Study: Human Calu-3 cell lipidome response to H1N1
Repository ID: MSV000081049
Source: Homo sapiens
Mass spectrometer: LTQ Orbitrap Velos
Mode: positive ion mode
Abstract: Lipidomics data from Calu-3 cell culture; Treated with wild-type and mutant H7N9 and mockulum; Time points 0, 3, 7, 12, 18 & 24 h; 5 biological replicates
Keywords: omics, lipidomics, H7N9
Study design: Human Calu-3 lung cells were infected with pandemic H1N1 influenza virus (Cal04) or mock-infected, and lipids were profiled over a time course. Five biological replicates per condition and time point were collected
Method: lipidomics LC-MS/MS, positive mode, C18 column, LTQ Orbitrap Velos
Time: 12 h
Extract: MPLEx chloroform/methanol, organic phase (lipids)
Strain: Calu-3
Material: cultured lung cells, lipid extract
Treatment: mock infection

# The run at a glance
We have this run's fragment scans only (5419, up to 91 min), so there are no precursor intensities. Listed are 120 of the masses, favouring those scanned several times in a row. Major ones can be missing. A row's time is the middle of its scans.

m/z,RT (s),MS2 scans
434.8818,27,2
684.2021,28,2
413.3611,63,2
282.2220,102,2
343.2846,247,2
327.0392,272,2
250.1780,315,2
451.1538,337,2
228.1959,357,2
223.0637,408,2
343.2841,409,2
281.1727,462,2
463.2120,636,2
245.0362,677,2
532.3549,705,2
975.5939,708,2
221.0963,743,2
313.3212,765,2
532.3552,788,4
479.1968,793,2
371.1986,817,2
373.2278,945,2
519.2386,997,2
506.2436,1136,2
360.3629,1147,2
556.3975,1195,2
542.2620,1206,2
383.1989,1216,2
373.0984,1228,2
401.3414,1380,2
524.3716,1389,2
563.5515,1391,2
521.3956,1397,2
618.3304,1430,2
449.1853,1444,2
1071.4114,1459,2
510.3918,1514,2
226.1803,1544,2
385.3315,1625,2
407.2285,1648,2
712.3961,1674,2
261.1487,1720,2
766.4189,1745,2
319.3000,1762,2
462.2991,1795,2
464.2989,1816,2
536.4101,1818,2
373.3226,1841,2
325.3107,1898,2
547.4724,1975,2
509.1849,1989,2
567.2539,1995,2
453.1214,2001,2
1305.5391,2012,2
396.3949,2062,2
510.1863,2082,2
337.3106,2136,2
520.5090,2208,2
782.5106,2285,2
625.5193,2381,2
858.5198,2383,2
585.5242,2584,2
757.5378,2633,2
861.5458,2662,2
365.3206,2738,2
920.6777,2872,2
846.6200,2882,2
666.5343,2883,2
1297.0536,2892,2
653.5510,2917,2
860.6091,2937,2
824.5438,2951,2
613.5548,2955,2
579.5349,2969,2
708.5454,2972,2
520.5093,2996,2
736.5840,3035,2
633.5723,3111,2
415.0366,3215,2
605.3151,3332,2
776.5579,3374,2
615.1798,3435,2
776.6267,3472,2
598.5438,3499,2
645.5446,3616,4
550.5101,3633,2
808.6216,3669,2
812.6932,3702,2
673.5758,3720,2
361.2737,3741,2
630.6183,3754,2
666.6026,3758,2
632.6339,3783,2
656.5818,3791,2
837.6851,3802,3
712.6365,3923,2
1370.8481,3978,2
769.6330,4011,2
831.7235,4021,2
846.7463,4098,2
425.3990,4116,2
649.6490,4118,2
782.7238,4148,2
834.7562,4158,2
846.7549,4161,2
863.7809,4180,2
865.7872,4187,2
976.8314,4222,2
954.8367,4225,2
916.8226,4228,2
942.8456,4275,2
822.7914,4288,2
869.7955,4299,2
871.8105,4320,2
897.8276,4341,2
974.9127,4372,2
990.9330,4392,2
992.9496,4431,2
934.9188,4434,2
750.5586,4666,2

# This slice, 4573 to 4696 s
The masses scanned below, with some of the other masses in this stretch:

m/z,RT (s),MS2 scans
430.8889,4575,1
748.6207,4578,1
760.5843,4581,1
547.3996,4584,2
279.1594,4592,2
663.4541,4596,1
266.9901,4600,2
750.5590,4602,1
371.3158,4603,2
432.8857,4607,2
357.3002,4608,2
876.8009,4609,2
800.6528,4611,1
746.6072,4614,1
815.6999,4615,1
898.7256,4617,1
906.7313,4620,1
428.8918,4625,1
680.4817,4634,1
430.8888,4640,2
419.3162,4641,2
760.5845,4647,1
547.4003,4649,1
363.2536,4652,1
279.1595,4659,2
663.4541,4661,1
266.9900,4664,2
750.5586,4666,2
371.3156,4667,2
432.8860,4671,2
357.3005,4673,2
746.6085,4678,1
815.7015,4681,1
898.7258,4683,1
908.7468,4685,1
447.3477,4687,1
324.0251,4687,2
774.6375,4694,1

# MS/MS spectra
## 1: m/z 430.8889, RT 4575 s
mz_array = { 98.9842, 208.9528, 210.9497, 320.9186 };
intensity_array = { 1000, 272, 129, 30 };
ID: Reads as inorganic or metal-containing ion.

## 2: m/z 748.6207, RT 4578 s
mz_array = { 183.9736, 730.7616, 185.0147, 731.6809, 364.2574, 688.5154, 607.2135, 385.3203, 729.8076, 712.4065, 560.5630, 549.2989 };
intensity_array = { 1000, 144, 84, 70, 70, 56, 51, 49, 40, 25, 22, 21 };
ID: Tentative composition C42H87NO7P+. A better scan would help confirm this. Some main peaks are unassigned, so the spectrum may be mixed.

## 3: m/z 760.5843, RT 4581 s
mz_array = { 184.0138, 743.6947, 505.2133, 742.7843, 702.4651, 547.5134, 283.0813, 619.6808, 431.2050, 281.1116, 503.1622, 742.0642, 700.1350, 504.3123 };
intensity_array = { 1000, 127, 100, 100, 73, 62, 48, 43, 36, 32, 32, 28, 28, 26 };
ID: Tentative composition C42H83NO8P+.

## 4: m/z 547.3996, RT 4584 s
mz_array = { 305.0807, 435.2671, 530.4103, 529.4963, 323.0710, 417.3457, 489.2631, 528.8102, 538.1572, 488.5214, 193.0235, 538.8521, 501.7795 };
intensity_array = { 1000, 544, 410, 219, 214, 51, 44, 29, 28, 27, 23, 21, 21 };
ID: The ion is C33H55O6+. A better scan would help confirm this. Some main peaks are unassigned, so the spectrum may be mixed.

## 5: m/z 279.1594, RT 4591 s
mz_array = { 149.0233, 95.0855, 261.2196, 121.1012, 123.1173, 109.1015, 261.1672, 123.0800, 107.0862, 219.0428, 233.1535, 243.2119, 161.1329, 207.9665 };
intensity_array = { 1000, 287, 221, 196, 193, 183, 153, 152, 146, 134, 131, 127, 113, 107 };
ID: Ion C16H23O4+, likely [M+H]+ of C16H22O4; structure open. Class: Benzene and substituted derivatives.
Fragment ions: 95.0855 = C7H11+ (C9H12O4 lost); 107.0862 = C8H11+ (C8H12O4 lost); 109.1015 = C8H13+ (C8H10O4 lost); 121.1012 = C9H13+ (C7H10O4 lost); 123.0800 = C8H11O+ (C8H12O3 lost); 123.1173 = C9H15+ (C7H8O4 lost); 149.0233 = C8H5O3+ (C8H18O lost); 161.1329 = C12H17+ (C4H6O4 lost); 233.1535 = C15H21O2+ (CH2O2 lost)
Ranked candidates for C16H22O4 [M+H]+: Dibutyl phthalate, CCCCOC(=O)c1ccccc1C(=O)OCCCC 0.07; Octyl hydrogen phthalate, CCCCCCCCOC(=O)c1ccccc1C(=O)O 0.03; not listed 0.90

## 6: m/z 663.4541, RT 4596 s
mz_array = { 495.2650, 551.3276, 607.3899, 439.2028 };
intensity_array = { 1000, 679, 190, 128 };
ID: [M+H]+ of C42H63O4P, probably Tris(2,4-di-tert-butylphenyl)phosphate, CC(C)(C)c1ccc(OP(=O)(Oc2ccc(C(C)(C)C)cc2C(C)(C)C)Oc2ccc(C(C)(C)C)cc2C(C)(C)C)c(C(C)(C)C)c1. Class: Organic phosphoric acids and derivatives.
Fragment ions: 439.2028 = C26H32O4P+; 495.2650 = C30H40O4P+ (C12H24 lost); 551.3276 = C34H48O4P+ (C8H16 lost); 607.3899 = C38H56O4P+ (C4H8 lost)
Ranked candidates for C42H63O4P [M+H]+: Tris(2,4-di-tert-butylphenyl)phosphate, CC(C)(C)c1ccc(OP(=O)(Oc2ccc(C(C)(C)C)cc2C(C)(C)C)Oc2ccc(C(C)(C)C)cc2C(C)(C)C)c(C(C)(C)C)c1 0.80; tris(3,5-ditert-butylphenyl) phosphate, CC(C)(C)c1cc(OP(=O)(Oc2cc(C(C)(C)C)cc(C(C)(C)C)c2)Oc2cc(C(C)(C)C)cc(C(C)(C)C)c2)cc(C(C)(C)C)c1 0.04; not listed 0.16

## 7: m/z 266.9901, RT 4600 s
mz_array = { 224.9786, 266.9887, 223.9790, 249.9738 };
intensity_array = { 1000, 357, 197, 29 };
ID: Reads as inorganic or metal-containing ion.

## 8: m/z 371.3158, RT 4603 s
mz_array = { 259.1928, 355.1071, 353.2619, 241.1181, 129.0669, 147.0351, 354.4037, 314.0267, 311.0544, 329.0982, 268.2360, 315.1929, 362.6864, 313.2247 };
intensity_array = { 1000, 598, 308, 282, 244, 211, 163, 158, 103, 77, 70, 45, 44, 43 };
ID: The ion is C22H43O4+. A better scan would help confirm this. Some main peaks are unassigned, so the spectrum may be mixed.

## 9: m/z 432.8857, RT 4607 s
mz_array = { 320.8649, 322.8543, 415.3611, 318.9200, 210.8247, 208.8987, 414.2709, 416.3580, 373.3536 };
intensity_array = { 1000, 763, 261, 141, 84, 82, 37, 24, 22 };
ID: Reads as inorganic or metal-containing ion.

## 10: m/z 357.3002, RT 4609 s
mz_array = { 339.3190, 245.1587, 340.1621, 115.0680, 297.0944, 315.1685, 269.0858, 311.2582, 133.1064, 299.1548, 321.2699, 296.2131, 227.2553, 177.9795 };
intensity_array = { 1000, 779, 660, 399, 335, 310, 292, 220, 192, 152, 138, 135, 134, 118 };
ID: Tentative composition C21H41O4+. Some main peaks are unassigned, so the spectrum may be mixed.

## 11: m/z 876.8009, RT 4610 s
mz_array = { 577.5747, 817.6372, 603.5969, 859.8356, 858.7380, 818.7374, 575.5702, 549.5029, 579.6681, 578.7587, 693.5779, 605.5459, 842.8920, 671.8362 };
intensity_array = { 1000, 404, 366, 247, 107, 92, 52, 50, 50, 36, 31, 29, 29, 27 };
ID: Tentative composition C55H106NO6+.

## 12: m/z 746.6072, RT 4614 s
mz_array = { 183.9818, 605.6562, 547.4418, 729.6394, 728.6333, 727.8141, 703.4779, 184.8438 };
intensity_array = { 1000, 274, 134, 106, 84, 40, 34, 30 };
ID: Tentative composition C42H85NO7P+. A better scan would help confirm this. Some main peaks are unassigned, so the spectrum may be mixed.

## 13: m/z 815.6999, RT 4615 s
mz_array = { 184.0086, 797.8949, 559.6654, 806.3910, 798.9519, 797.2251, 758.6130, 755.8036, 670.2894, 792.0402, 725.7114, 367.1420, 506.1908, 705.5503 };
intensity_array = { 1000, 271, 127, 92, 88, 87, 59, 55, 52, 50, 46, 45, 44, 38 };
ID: Tentative composition C47H96N2O6P+.

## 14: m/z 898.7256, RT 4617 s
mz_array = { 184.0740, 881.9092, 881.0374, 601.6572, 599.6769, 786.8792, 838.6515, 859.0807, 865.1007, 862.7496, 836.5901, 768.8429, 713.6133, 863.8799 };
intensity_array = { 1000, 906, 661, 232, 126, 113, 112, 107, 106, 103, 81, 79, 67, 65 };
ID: phosphatidylcholine; PC 44:2; C52H100NO8P; [M+H]+.
Fragment ions: 184.0740 = C5H15NO4P+

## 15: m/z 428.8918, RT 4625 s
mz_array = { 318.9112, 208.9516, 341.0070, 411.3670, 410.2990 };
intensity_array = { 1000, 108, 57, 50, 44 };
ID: The ion is C9H16Cl6O4P+. A better scan would help confirm this.

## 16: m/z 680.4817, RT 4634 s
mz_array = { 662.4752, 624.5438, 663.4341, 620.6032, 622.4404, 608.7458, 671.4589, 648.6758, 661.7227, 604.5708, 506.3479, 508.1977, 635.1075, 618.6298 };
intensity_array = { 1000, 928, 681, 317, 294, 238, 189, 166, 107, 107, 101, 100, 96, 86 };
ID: Tentative composition C42H67NO4P+. This ion alone may not settle the call.

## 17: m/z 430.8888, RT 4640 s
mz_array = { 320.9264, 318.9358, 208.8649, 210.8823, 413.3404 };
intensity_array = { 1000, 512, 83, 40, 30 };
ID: Reads as inorganic or metal-containing ion.

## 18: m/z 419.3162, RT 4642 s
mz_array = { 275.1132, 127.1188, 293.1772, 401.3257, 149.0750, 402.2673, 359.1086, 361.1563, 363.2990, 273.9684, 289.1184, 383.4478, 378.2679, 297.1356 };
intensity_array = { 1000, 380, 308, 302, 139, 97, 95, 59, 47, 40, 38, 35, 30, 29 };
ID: Tentative composition C26H43O4+. A better scan would help confirm this. Some main peaks are unassigned, so the spectrum may be mixed.

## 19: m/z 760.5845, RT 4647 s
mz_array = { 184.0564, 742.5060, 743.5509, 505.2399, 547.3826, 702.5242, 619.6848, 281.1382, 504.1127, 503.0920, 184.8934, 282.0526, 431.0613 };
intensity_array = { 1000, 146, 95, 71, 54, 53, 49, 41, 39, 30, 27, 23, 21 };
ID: Tentative composition C42H83NO8P+. A better scan would help confirm this.

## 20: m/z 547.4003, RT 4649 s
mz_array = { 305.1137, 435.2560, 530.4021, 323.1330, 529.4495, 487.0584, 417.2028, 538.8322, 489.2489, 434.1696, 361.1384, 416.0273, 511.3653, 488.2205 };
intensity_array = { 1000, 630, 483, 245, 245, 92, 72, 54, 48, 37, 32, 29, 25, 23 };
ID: The ion is C33H55O6+. A better scan would help confirm this. Some main peaks are unassigned, so the spectrum may be mixed.

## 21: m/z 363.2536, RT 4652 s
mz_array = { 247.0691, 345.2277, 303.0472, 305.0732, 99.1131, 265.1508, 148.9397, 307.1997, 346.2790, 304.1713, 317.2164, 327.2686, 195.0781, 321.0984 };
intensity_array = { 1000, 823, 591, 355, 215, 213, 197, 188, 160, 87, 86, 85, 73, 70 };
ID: Tentative composition C22H35O4+. A better scan would help confirm this. Some main peaks are unassigned, so the spectrum may be mixed.

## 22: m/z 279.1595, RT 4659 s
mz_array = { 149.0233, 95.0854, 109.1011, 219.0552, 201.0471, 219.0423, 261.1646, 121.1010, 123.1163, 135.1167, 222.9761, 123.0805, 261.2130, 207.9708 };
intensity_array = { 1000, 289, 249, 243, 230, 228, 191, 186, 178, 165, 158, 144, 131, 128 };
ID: Ion C16H23O4+, likely [M+H]+ of C16H22O4; structure open. Class: Benzene and substituted derivatives.
Fragment ions: 95.0854 = C7H11+ (C9H12O4 lost); 109.1011 = C8H13+ (C8H10O4 lost); 121.1010 = C9H13+ (C7H10O4 lost); 123.0805 = C8H11O+ (C8H12O3 lost); 123.1163 = C9H15+ (C7H8O4 lost); 135.1167 = C10H15+ (C6H8O4 lost); 149.0233 = C8H5O3+ (C8H18O lost)
Ranked candidates for C16H22O4 [M+H]+: Dibutyl phthalate, CCCCOC(=O)c1ccccc1C(=O)OCCCC 0.10; not listed 0.90

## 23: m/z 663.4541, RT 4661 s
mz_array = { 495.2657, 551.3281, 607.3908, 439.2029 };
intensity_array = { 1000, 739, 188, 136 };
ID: [M+H]+ of C42H63O4P, probably Tris(2,4-di-tert-butylphenyl)phosphate, CC(C)(C)c1ccc(OP(=O)(Oc2ccc(C(C)(C)C)cc2C(C)(C)C)Oc2ccc(C(C)(C)C)cc2C(C)(C)C)c(C(C)(C)C)c1. Class: Organic phosphoric acids and derivatives.
Fragment ions: 439.2029 = C26H32O4P+; 495.2657 = C30H40O4P+ (C12H24 lost); 551.3281 = C34H48O4P+ (C8H16 lost); 607.3908 = C38H56O4P+ (C4H8 lost)
Ranked candidates for C42H63O4P [M+H]+: Tris(2,4-di-tert-butylphenyl)phosphate, CC(C)(C)c1ccc(OP(=O)(Oc2ccc(C(C)(C)C)cc2C(C)(C)C)Oc2ccc(C(C)(C)C)cc2C(C)(C)C)c(C(C)(C)C)c1 0.80; tris(3,5-ditert-butylphenyl) phosphate, CC(C)(C)c1cc(OP(=O)(Oc2cc(C(C)(C)C)cc(C(C)(C)C)c2)Oc2cc(C(C)(C)C)cc(C(C)(C)C)c2)cc(C(C)(C)C)c1 0.04; not listed 0.16

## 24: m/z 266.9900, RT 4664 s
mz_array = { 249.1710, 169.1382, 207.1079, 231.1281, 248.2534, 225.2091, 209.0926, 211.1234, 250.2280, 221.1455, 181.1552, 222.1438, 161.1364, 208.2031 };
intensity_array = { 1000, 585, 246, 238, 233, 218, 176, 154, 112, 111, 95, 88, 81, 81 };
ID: Reads as inorganic or metal-containing ion. A better scan would help confirm this.

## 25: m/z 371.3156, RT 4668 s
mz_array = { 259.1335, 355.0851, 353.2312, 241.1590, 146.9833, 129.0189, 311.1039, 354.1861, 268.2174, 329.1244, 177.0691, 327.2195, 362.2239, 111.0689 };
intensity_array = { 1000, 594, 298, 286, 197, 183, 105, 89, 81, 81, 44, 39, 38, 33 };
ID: The ion is C22H43O4+. A better scan would help confirm this. Some main peaks are unassigned, so the spectrum may be mixed.

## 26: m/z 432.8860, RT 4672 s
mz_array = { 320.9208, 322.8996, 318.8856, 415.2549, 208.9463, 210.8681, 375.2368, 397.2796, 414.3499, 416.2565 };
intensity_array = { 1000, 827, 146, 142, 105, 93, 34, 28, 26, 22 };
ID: Reads as inorganic or metal-containing ion. A better scan would help confirm this.

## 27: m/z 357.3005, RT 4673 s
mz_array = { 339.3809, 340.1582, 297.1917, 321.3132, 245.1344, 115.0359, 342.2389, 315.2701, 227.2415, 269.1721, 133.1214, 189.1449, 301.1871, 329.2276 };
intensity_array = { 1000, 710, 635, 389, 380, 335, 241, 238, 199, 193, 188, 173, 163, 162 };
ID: Tentative composition C21H41O4+.

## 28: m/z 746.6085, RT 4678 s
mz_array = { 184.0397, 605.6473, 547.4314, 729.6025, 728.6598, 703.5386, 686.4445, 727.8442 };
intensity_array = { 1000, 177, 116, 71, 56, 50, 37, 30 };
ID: Tentative composition C42H85NO7P+. A better scan would help confirm this.

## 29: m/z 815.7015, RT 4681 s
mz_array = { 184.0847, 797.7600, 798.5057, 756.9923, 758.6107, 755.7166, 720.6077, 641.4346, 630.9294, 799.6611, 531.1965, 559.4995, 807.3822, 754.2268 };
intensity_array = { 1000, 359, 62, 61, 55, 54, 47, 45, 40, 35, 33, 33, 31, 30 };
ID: Tentatively the lipid SM 42:1;O2 (C47H96N2O6P, [M]+).
Fragment ions: 184.0847 = C8H12N2O3+•; 720.6077 = C44H83NO4P+

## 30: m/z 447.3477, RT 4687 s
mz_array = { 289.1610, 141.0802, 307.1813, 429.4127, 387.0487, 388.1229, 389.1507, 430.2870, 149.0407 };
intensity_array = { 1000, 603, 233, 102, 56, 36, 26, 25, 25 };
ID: Tentative composition C28H47O4+. A better scan would help confirm this. Some main peaks are unassigned, so the spectrum may be mixed.

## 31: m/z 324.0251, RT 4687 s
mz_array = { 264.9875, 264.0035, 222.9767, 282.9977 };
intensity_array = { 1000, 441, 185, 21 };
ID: Reads as inorganic or metal-containing ion. A better scan would help confirm this.

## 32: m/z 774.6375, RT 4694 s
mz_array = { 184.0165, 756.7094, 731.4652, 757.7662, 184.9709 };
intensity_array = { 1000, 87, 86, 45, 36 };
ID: Likely the lipid PC O-36:1 (C44H88NO7P, [M+H]+). A better scan would help confirm this.
Fragment ions: 184.0165 = C7H7NO3P+

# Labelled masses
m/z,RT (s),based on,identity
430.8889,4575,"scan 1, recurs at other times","probably an inorganic or metal-containing ion (perhaps background, or a peak's tail)"
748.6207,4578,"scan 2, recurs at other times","tentatively C42H87NO7P+ (the spectrum may be mixed) (perhaps background, or a peak's tail)"
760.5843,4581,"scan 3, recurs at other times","tentatively C42H83NO8P+ (perhaps background, or a peak's tail)"
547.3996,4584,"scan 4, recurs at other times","probably C33H55O6+ (the spectrum may be mixed) (perhaps background, or a peak's tail)"
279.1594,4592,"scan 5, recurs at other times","probably C16H22O4 [M+H]+ (perhaps background, or a peak's tail)"
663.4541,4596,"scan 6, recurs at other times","likely Tris(2,4-di-tert-butylphenyl)phosphate, C42H63O4P [M+H]+, usually a lab contaminant (perhaps background, or a peak's tail)"
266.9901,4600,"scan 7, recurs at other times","probably an inorganic or metal-containing ion (perhaps background, or a peak's tail)"
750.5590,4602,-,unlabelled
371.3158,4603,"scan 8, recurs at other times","probably C22H43O4+ (the spectrum may be mixed) (perhaps background, or a peak's tail)"
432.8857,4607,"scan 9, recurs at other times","probably an inorganic or metal-containing ion (perhaps background, or a peak's tail)"
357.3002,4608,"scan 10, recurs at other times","tentatively C21H41O4+ (the spectrum may be mixed) (perhaps background, or a peak's tail)"
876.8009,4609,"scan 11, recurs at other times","tentatively C55H106NO6+ (perhaps background, or a peak's tail)"
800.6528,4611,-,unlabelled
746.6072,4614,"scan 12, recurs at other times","tentatively C42H85NO7P+ (the spectrum may be mixed) (perhaps background, or a peak's tail)"
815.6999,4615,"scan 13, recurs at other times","tentatively C47H96N2O6P+ (perhaps background, or a peak's tail)"
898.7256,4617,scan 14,"PC 44:2, C52H100NO8P [M+H]+"
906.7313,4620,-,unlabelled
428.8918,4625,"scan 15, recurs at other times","probably C9H16Cl6O4P+ (perhaps background, or a peak's tail)"
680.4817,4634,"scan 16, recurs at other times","tentatively C42H67NO4P+ (perhaps background, or a peak's tail)"
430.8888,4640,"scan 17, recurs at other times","probably an inorganic or metal-containing ion (perhaps background, or a peak's tail)"
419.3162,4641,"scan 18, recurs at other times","tentatively C26H43O4+ (the spectrum may be mixed) (perhaps background, or a peak's tail)"
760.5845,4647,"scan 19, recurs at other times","tentatively C42H83NO8P+ (perhaps background, or a peak's tail)"
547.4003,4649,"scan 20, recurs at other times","probably C33H55O6+ (the spectrum may be mixed) (perhaps background, or a peak's tail)"
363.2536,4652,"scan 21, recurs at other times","tentatively C22H35O4+ (the spectrum may be mixed) (perhaps background, or a peak's tail)"
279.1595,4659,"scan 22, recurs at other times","probably C16H22O4 [M+H]+ (perhaps background, or a peak's tail)"
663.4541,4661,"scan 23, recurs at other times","likely Tris(2,4-di-tert-butylphenyl)phosphate, C42H63O4P [M+H]+, usually a lab contaminant (perhaps background, or a peak's tail)"
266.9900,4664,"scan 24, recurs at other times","probably an inorganic or metal-containing ion (perhaps background, or a peak's tail)"
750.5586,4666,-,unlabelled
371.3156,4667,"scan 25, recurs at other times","probably C22H43O4+ (the spectrum may be mixed) (perhaps background, or a peak's tail)"
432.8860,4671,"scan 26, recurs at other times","probably an inorganic or metal-containing ion (perhaps background, or a peak's tail)"
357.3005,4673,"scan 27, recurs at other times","tentatively C21H41O4+ (perhaps background, or a peak's tail)"
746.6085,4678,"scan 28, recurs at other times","tentatively C42H85NO7P+ (perhaps background, or a peak's tail)"
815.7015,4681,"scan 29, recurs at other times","tentatively SM 42:1;O2, C47H96N2O6P [M]+ (perhaps background, or a peak's tail)"
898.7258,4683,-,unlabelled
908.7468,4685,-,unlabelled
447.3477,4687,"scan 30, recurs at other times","tentatively C28H47O4+ (the spectrum may be mixed) (perhaps background, or a peak's tail)"
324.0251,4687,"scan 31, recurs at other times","probably an inorganic or metal-containing ion (perhaps background, or a peak's tail)"
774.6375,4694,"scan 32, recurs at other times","likely PC O-36:1, C44H88NO7P [M+H]+ (perhaps background, or a peak's tail)"